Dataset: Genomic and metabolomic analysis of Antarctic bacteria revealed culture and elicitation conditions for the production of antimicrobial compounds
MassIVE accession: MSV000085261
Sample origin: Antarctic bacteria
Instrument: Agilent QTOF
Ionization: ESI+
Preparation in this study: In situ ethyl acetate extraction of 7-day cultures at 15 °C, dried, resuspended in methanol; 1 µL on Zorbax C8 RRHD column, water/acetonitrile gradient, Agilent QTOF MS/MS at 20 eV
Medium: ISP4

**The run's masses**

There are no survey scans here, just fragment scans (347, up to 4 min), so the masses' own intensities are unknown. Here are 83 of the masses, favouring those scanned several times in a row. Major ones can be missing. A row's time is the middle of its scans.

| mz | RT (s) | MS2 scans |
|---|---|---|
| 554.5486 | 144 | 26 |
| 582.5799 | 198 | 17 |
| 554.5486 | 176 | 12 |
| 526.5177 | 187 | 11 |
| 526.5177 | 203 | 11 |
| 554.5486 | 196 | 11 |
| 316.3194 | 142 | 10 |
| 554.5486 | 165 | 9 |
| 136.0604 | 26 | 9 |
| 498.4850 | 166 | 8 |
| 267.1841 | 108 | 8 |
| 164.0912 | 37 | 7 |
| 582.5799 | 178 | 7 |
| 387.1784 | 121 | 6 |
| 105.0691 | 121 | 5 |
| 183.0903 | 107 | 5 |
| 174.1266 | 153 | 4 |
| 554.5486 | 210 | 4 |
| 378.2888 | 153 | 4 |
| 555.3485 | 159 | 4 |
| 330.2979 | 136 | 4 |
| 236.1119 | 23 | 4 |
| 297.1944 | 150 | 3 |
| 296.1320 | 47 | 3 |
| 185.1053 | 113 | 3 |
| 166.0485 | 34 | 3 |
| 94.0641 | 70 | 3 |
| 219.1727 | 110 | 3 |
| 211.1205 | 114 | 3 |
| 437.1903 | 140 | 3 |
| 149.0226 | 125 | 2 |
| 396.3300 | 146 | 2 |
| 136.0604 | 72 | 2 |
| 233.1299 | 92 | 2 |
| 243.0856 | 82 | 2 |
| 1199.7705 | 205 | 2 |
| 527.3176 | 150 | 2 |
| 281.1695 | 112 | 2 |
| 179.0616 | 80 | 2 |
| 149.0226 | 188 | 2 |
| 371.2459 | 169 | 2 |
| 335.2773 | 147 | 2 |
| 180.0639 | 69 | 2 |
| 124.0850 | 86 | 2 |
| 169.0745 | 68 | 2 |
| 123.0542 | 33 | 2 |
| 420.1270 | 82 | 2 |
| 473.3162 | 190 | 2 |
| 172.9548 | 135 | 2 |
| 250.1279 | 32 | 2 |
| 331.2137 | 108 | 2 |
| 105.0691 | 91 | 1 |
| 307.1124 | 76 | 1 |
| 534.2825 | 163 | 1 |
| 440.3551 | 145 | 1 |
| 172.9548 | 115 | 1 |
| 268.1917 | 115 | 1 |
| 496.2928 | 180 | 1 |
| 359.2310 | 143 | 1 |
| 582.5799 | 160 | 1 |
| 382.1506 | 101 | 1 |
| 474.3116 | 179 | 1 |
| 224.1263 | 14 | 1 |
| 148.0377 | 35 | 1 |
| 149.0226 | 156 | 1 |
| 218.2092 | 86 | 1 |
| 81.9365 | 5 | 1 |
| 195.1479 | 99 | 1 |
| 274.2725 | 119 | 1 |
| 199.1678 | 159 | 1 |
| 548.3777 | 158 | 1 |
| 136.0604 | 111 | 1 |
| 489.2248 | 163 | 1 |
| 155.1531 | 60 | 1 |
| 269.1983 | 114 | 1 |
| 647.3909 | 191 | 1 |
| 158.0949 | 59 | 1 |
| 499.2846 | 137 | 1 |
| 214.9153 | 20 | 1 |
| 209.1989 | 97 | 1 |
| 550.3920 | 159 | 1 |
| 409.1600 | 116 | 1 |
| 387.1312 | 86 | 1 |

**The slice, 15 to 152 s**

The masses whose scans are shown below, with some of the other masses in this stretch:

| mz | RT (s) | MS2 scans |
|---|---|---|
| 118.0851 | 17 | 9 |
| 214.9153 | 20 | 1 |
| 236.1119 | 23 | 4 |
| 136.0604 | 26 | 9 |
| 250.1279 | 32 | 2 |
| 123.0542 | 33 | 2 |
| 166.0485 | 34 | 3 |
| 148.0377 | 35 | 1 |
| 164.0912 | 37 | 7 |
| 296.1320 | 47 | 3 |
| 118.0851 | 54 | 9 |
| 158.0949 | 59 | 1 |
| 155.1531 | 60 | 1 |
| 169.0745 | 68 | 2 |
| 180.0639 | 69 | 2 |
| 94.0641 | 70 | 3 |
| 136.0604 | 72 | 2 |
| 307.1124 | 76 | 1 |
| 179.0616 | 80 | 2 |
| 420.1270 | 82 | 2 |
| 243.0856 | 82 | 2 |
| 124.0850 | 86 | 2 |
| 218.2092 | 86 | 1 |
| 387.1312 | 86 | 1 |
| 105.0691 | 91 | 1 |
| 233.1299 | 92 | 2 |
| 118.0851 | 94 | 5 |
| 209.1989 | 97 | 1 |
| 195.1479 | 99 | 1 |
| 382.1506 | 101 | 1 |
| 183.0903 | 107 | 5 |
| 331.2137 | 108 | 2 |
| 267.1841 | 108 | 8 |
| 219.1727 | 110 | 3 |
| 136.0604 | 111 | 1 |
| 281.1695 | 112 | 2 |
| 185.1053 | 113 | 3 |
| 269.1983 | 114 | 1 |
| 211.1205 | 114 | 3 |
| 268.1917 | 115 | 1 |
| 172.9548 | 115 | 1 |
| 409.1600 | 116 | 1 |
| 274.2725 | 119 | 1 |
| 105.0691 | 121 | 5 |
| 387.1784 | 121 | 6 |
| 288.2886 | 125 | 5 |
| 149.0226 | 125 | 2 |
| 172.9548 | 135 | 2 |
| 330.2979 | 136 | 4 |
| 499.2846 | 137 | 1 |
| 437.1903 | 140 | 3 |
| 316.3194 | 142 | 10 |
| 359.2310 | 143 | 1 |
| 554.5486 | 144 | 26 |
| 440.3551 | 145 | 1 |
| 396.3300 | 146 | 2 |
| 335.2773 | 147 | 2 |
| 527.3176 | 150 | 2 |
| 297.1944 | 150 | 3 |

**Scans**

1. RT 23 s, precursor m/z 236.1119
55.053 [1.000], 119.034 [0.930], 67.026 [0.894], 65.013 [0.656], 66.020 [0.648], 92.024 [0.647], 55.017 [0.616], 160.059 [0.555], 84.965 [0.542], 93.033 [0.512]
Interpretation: By mass alone: 55.053 C4H7+, 55.017 C3H3O+. No confident formula. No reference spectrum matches.

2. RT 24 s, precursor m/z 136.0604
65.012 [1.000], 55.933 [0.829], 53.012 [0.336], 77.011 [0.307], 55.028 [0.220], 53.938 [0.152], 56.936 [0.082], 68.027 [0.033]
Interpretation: The ion is C5H6N5+. Estimated probability 1.00.
Peak formulas, by exact mass:
m/z 53.012 C2HN2+ (loss of C3H5N3)
m/z 55.028 C2H3N2+ (loss of C3H3N3)
m/z 65.012 C3HN2+ (loss of C2H5N3)

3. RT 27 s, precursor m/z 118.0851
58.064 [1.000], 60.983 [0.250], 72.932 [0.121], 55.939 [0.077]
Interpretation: The ion is C5H12NO2+. Estimated probability 0.93.
Peak formulas, by exact mass:
m/z 58.064 C3H8N+ (loss of C2H4O2)

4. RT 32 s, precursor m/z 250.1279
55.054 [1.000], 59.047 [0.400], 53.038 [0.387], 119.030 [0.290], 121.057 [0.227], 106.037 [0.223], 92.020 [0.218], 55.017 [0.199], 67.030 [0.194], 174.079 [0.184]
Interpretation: By mass alone: 67.030 C3H3N2+, 55.054 C4H7+, 55.017 C3H3O+. No confident formula. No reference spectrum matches.

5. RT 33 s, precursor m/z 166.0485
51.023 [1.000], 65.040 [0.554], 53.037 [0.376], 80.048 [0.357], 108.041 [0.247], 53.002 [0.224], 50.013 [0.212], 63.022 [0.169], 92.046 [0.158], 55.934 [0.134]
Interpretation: Best ion formula, uncertain: C8H8NO3+. Estimated probability 0.79.
Peak formulas, by exact mass:
m/z 51.023 C4H3+ (loss of C4H5NO3)
m/z 53.002 C3HO+ (loss of C5H7NO2)
m/z 53.037 C4H5+ (loss of C4H3NO3)
m/z 63.022 C5H3+ (loss of C3H5NO3)
m/z 65.040 C5H5+ (loss of C3H3NO3)

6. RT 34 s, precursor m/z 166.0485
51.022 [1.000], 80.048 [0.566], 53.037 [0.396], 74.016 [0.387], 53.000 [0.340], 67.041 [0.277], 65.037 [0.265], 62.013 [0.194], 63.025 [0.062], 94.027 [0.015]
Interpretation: Best ion formula, uncertain: C8H8NO3+. Estimated probability 0.54.
Peak formulas, by exact mass:
m/z 51.022 C4H3+ (loss of C4H5NO3)
m/z 53.037 C4H5+ (loss of C4H3NO3)
m/z 65.037 C5H5+ (loss of C3H3NO3)
m/z 80.048 C5H6N+ (loss of C3H2O3)

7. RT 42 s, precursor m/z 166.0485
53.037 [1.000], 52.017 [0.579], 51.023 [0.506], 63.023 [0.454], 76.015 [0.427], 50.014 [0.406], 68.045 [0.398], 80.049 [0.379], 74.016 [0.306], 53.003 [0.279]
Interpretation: Best ion formula, uncertain: C8H8NO3+. Estimated probability 0.64.
Peak formulas, by exact mass:
m/z 51.023 C4H3+ (loss of C4H5NO3)
m/z 52.017 C3H2N+ (loss of C5H6O3)
m/z 53.003 C3HO+ (loss of C5H7NO2)
m/z 53.037 C4H5+ (loss of C4H3NO3)
m/z 63.023 C5H3+ (loss of C3H5NO3)
m/z 80.049 C5H6N+ (loss of C3H2O3)

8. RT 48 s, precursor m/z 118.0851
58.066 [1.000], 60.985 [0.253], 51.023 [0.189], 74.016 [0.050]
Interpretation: The ion is C5H12NO2+. Estimated probability 0.94.
Peak formulas, by exact mass:
m/z 51.023 C4H3+
m/z 58.066 C3H8N+ (loss of C2H4O2)

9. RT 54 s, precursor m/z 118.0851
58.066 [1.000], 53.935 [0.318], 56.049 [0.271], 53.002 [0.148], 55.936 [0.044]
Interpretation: The ion is C5H12NO2+. Estimated probability 0.98.
Peak formulas, by exact mass:
m/z 53.002 C3HO+
m/z 56.049 C3H6N+ (loss of C2H6O2)
m/z 58.066 C3H8N+ (loss of C2H4O2)

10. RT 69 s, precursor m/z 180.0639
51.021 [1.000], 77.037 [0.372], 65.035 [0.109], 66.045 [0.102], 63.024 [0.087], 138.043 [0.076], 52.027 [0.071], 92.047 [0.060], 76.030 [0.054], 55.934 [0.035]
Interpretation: The ion is C9H10NO3+. Estimated probability 0.99.
Peak formulas, by exact mass:
m/z 51.021 C4H3+ (loss of C5H7NO3)
m/z 63.024 C5H3+ (loss of C4H7NO3)

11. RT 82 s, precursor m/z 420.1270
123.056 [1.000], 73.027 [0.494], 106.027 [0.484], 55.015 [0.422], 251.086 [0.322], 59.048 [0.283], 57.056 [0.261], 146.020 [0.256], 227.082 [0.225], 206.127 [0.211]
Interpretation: By mass alone: 73.027 C3H5O2+, 59.048 C3H7O+. No confident formula. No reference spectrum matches.

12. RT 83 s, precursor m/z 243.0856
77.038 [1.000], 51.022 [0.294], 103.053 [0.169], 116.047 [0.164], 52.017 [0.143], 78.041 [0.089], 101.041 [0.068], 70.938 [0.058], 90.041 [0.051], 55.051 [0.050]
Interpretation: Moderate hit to lumichrome, Cc1cc2nc3[nH]c(=O)[nH]c(=O)c3nc2cc1C; C12H10N4O2 as [M+H]+. The formula is firmer than the structure.
Peak formulas, by exact mass:
m/z 51.022 C4H3+ (loss of C8H8N4O2)
m/z 52.017 C3H2N+ (loss of C9H9N3O2)
m/z 77.038 C6H5+ (loss of C6H6N4O2)
m/z 103.053 C8H7+ (loss of C4H4N4O2)
m/z 116.047 C3H6N3O2+ (loss of C9H5N)

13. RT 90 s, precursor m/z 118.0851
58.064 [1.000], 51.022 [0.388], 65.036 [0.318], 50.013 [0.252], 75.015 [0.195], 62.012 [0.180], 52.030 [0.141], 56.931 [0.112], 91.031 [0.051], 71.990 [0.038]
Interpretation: The ion is C5H12NO2+. Estimated probability 0.96.
Peak formulas, by exact mass:
m/z 51.022 C4H3+
m/z 58.064 C3H8N+ (loss of C2H4O2)

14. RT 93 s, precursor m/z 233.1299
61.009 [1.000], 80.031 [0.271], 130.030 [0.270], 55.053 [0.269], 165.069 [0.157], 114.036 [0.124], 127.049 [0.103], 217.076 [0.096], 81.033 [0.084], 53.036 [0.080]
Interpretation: Neutral losses: C5H8 to 165.069. By mass alone: 55.053 C4H7+. No confident formula. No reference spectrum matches.

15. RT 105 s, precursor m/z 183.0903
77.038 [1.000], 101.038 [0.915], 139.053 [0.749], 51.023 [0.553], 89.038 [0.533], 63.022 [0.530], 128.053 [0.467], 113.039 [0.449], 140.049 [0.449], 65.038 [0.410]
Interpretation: Ion C12H11N2+, likely [M+H]+ of C12H10N2; structure open. Estimated probability 0.96.
Peak formulas, by exact mass:
m/z 51.023 C4H3+ (loss of C8H8N2)
m/z 63.022 C5H3+ (loss of C7H8N2)
m/z 65.038 C5H5+ (loss of C7H6N2)
m/z 77.038 C6H5+ (loss of C6H6N2)
m/z 89.038 C7H5+ (loss of C5H6N2)
m/z 101.038 C8H5+ (loss of C4H6N2)
m/z 113.039 C9H5+ (loss of C3H6N2)
m/z 139.053 C11H7+ (loss of CH4N2)
m/z 140.049 C10H6N+ (loss of C2H5N)
Possible structures for C12H10N2 [M+H]+ (probability):
5,10-dihydrophenazine, c1ccc2c(c1)Nc1ccccc1N2 (0.07)
9H-carbazol-3-amine, Nc1ccc2[nH]c3ccccc3c2c1 (0.05)
not listed (0.88)

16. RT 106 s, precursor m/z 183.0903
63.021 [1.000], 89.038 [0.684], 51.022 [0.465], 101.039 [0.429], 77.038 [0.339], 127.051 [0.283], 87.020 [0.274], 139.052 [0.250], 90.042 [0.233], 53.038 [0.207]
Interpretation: Ion C12H11N2+, likely [M+H]+ of C12H10N2; structure open. Estimated probability 0.96.
Peak formulas, by exact mass:
m/z 51.022 C4H3+ (loss of C8H8N2)
m/z 53.038 C4H5+ (loss of C8H6N2)
m/z 63.021 C5H3+ (loss of C7H8N2)
m/z 77.038 C6H5+ (loss of C6H6N2)
m/z 89.038 C7H5+ (loss of C5H6N2)
m/z 101.039 C8H5+ (loss of C4H6N2)
m/z 139.052 C11H7+ (loss of CH4N2)
Possible structures for C12H10N2 [M+H]+ (probability):
5,10-dihydrophenazine, c1ccc2c(c1)Nc1ccccc1N2 (0.07)
9H-carbazol-3-amine, Nc1ccc2[nH]c3ccccc3c2c1 (0.05)
not listed (0.88)

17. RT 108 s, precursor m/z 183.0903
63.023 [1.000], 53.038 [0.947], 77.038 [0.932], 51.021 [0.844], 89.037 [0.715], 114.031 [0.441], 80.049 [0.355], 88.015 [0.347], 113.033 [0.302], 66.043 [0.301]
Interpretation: Ion C12H11N2+, likely [M+H]+ of C12H10N2; structure open. Estimated probability 0.94.
Peak formulas, by exact mass:
m/z 51.021 C4H3+ (loss of C8H8N2)
m/z 53.038 C4H5+ (loss of C8H6N2)
m/z 63.023 C5H3+ (loss of C7H8N2)
m/z 77.038 C6H5+ (loss of C6H6N2)
m/z 80.049 C5H6N+ (loss of C7H5N)
m/z 89.037 C7H5+ (loss of C5H6N2)
Possible structures for C12H10N2 [M+H]+ (probability):
5,10-dihydrophenazine, c1ccc2c(c1)Nc1ccccc1N2 (0.07)
9H-carbazol-3-amine, Nc1ccc2[nH]c3ccccc3c2c1 (0.05)
not listed (0.88)

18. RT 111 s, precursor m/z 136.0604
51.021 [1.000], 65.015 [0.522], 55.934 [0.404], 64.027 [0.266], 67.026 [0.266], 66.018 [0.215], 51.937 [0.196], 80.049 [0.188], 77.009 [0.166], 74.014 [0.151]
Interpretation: Best ion formula, uncertain: C5H6N5+. Some main peaks are unassigned, so the spectrum may be mixed.

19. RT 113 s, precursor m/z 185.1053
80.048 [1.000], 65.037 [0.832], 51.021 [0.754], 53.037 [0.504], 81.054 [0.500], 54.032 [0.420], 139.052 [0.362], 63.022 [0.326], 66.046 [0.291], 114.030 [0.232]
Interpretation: Ion C12H13N2+, likely [M+H]+ of C12H12N2; structure open. Estimated probability 0.96.
Peak formulas, by exact mass:
m/z 51.021 C4H3+ (loss of C8H10N2)
m/z 53.037 C4H5+ (loss of C8H8N2)
m/z 63.022 C5H3+ (loss of C7H10N2)
m/z 65.037 C5H5+ (loss of C7H8N2)
m/z 80.048 C5H6N+ (loss of C7H7N)

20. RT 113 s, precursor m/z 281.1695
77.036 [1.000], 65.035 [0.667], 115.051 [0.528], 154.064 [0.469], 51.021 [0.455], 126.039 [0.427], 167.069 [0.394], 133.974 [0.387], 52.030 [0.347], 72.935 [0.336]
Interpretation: No confident formula. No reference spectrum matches.

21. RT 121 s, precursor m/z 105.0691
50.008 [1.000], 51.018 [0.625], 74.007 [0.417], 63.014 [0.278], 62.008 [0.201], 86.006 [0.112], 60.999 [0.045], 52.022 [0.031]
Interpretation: The ion is C8H9+. Some main peaks are unassigned, so the spectrum may be mixed.

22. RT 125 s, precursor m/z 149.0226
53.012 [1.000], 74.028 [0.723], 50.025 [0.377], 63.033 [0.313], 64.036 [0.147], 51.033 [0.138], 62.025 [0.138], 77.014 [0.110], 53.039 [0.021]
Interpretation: Best ion formula, uncertain: C8H5O3+. Some main peaks are unassigned, so the spectrum may be mixed.

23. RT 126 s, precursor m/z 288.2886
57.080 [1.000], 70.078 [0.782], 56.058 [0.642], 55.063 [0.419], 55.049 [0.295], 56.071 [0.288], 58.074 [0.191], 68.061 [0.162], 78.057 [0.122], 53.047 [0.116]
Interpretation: The ion is C17H38NO2+. A better scan would help confirm this. Some main peaks are unassigned, so the spectrum may be mixed.

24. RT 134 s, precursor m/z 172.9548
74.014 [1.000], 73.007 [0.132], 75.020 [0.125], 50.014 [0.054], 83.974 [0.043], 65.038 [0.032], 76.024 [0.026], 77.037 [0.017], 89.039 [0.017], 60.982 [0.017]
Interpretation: Candidate ion formulas, none certain: C7H3Cl2O+, score 0.93. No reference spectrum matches.

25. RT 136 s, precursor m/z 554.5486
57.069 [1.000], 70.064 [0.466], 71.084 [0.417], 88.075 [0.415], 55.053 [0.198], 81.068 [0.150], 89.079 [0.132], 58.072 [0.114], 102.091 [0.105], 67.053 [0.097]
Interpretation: Best ion formula, uncertain: C35H72NO3+. Estimated probability 0.88.
Peak formulas, by exact mass:
m/z 55.053 C4H7+
m/z 57.069 C4H9+
m/z 67.053 C5H7+
m/z 71.084 C5H11+
m/z 81.068 C6H9+

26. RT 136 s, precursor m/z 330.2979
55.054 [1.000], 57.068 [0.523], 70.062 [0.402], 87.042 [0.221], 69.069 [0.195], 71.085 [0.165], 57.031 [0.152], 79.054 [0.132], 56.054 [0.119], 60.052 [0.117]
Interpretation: Best ion formula, uncertain: C19H40NO3+. Estimated probability 0.86.
Peak formulas, by exact mass:
m/z 55.054 C4H7+
m/z 57.068 C4H9+
m/z 69.069 C5H9+
m/z 71.085 C5H11+
m/z 79.054 C6H7+

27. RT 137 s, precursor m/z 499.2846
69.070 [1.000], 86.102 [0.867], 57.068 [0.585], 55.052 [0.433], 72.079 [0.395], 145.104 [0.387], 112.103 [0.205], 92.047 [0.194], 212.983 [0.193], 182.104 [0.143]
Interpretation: The ion is C24H44NaO9+. This ion alone may not settle the call. Some main peaks are unassigned, so the spectrum may be mixed.

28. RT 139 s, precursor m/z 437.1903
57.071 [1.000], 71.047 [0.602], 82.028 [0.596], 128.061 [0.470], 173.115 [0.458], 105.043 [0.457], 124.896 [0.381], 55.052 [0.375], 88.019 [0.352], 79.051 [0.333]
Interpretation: Best ion formula, uncertain: C24H30NaO6+. A better scan would help confirm this. Some main peaks are unassigned, so the spectrum may be mixed.

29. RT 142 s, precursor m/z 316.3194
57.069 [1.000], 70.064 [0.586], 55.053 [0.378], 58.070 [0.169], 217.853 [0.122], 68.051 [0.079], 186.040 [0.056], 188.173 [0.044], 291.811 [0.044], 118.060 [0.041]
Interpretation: [M+H]+ of C19H41NO2; a weak lead is 2-[2-hydroxyethyl(pentadecyl)amino]ethanol, CCCCCCCCCCCCCCCN(CCO)CCO or something close to it. Estimated probability 0.55. Class: Organonitrogen compounds.
Peak formulas, by exact mass:
m/z 55.053 C4H7+
m/z 57.069 C4H9+
m/z 70.064 C4H8N+

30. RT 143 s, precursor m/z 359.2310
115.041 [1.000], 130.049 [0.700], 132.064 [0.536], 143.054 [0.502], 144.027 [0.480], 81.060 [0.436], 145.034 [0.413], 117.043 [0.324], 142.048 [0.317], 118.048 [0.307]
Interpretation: The ion is C21H31N2O3+. A better scan would help confirm this. Some main peaks are unassigned, so the spectrum may be mixed.

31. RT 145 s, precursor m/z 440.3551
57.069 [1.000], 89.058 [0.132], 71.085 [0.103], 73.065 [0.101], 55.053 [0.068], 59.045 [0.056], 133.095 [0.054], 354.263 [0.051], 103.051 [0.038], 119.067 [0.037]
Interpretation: Ion C22H50NO7+, likely [M+NH4]+ of C22H46O7; structure open. Estimated probability 0.82. Class: Organooxygen compounds.
Peak formulas, by exact mass:
m/z 55.053 C4H7+
m/z 57.069 C4H9+
m/z 71.085 C5H11+
m/z 73.065 C4H9O+
m/z 89.058 C4H9O2+
Possible structures for C22H46O7 [M+NH4]+ (probability):
CCCCCCCCCCOCCOCCOCCOCCOCCOCCO (0.50)
not listed (0.50)

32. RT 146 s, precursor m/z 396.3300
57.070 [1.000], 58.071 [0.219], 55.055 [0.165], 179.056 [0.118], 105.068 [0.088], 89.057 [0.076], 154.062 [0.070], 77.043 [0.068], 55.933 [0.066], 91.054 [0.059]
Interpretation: Ion C20H46NO6+, likely [M+NH4]+ of C20H42O6; structure open. A better scan would help confirm this. Estimated probability 0.71.
Peak formulas, by exact mass:
m/z 55.055 C4H7+
m/z 57.070 C4H9+
m/z 91.054 C7H7+
Possible structures for C20H42O6 [M+NH4]+ (probability):
2-[2-[2-[2-(2-decoxyethoxy)ethoxy]ethoxy]ethoxy]ethanol, CCCCCCCCCCOCCOCCOCCOCCOCCO (0.27)
2-[2-[12-[2-(2-hydroxyethoxy)ethoxy]dodecoxy]ethoxy]ethanol, OCCOCCOCCCCCCCCCCCCOCCOCCO (0.06)
not listed (0.67)

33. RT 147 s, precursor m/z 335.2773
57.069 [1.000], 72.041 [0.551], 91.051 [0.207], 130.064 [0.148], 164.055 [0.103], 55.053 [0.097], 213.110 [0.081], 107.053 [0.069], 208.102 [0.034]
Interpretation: Ion C18H39O5+, likely [M+H]+ of C18H38O5; structure open. Estimated probability 0.92. Class: Organooxygen compounds. A better scan would help confirm this.
Peak formulas, by exact mass:
m/z 55.053 C4H7+
m/z 57.069 C4H9+
Possible structures for C18H38O5 [M+H]+ (probability):
2-[2-[2-(2-decoxyethoxy)ethoxy]ethoxy]ethanol, CCCCCCCCCCOCCOCCOCCOCCO (0.42)
2-[2-[2-[2-(3-methylnonoxy)ethoxy]ethoxy]ethoxy]ethanol, CCCCCCC(C)CCOCCOCCOCCOCCO (0.05)
not listed (0.53)

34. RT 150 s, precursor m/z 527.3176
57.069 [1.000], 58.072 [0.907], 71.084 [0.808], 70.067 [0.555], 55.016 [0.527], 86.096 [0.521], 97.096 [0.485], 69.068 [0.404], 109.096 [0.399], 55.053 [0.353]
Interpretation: By mass alone: 86.096 C5H12N+, 71.084 C5H11+, 57.069 C4H9+, 55.053 C4H7+, 55.016 C3H3O+. Commonly read as 86.096 (leucine or isoleucine immonium), though other structures fit. No confident formula. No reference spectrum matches.

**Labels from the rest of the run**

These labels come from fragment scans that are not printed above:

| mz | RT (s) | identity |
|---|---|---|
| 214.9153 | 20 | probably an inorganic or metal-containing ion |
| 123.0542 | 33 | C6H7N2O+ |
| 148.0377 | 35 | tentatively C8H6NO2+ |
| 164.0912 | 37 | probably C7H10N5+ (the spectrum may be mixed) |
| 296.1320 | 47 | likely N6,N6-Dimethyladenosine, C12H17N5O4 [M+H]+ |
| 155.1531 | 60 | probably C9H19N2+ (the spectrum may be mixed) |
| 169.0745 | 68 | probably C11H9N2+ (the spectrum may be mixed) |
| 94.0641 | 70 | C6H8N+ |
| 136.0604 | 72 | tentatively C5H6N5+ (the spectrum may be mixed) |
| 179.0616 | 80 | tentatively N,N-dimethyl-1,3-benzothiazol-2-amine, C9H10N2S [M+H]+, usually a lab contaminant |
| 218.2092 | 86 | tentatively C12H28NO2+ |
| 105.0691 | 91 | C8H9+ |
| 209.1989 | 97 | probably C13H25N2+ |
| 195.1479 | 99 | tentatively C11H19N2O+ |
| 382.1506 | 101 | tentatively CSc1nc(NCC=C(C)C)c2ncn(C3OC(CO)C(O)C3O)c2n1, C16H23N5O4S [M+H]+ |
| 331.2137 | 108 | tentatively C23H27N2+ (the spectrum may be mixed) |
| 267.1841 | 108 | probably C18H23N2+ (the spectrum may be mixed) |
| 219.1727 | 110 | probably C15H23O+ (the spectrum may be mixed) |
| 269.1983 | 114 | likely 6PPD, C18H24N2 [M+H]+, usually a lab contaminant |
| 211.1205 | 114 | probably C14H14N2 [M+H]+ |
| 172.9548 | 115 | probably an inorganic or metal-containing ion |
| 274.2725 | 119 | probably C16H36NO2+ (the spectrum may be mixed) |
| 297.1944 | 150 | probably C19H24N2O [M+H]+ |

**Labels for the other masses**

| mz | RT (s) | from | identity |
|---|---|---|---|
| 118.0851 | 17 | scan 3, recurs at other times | C5H12NO2+ (perhaps background, or a peak's tail) |
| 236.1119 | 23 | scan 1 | not assigned |
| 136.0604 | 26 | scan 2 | C5H6N5+ |
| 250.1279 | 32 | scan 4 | not assigned |
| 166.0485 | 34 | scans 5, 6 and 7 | tentatively C8H8NO3+ |
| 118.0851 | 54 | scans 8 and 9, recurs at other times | C5H12NO2+ (perhaps background, or a peak's tail) |
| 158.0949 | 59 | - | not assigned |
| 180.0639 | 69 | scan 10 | C9H10NO3+ |
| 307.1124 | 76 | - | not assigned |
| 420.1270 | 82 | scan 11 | not assigned |
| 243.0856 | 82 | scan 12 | tentatively lumichrome or an isomer, C12H10N4O2 [M+H]+ |
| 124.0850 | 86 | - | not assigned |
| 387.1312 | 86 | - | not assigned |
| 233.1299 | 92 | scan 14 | not assigned |
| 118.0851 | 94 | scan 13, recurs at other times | C5H12NO2+ (perhaps background, or a peak's tail) |
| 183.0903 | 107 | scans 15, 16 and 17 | probably C12H10N2 [M+H]+ |
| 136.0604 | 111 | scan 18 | tentatively C5H6N5+ (the spectrum may be mixed) |
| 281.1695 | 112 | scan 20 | not assigned |
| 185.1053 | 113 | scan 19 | probably C12H12N2 [M+H]+ |
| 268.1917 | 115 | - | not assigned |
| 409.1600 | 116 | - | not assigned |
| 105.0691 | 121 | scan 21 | probably C8H9+ (the spectrum may be mixed) |
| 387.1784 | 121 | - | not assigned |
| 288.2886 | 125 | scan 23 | probably C17H38NO2+ (the spectrum may be mixed) |
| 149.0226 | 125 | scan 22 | tentatively C8H5O3+ (the spectrum may be mixed) |
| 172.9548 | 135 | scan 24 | not assigned |
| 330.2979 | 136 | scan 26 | tentatively C19H40NO3+ |
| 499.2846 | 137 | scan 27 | probably C24H44NaO9+ (the spectrum may be mixed) |
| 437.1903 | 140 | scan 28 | tentatively C24H30NaO6+ (the spectrum may be mixed) |
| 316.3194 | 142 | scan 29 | tentatively 2-[2-hydroxyethyl(pentadecyl)amino]ethanol or an isomer, C19H41NO2 [M+H]+, usually a lab contaminant |
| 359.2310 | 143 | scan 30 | probably C21H31N2O3+ (the spectrum may be mixed) |
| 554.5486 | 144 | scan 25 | tentatively C35H72NO3+ |
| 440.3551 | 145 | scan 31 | probably C22H46O7 [M+NH4]+ |
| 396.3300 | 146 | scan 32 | probably C20H42O6 [M+NH4]+ |
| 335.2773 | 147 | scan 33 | probably C18H38O5 [M+H]+ |
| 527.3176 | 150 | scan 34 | not assigned |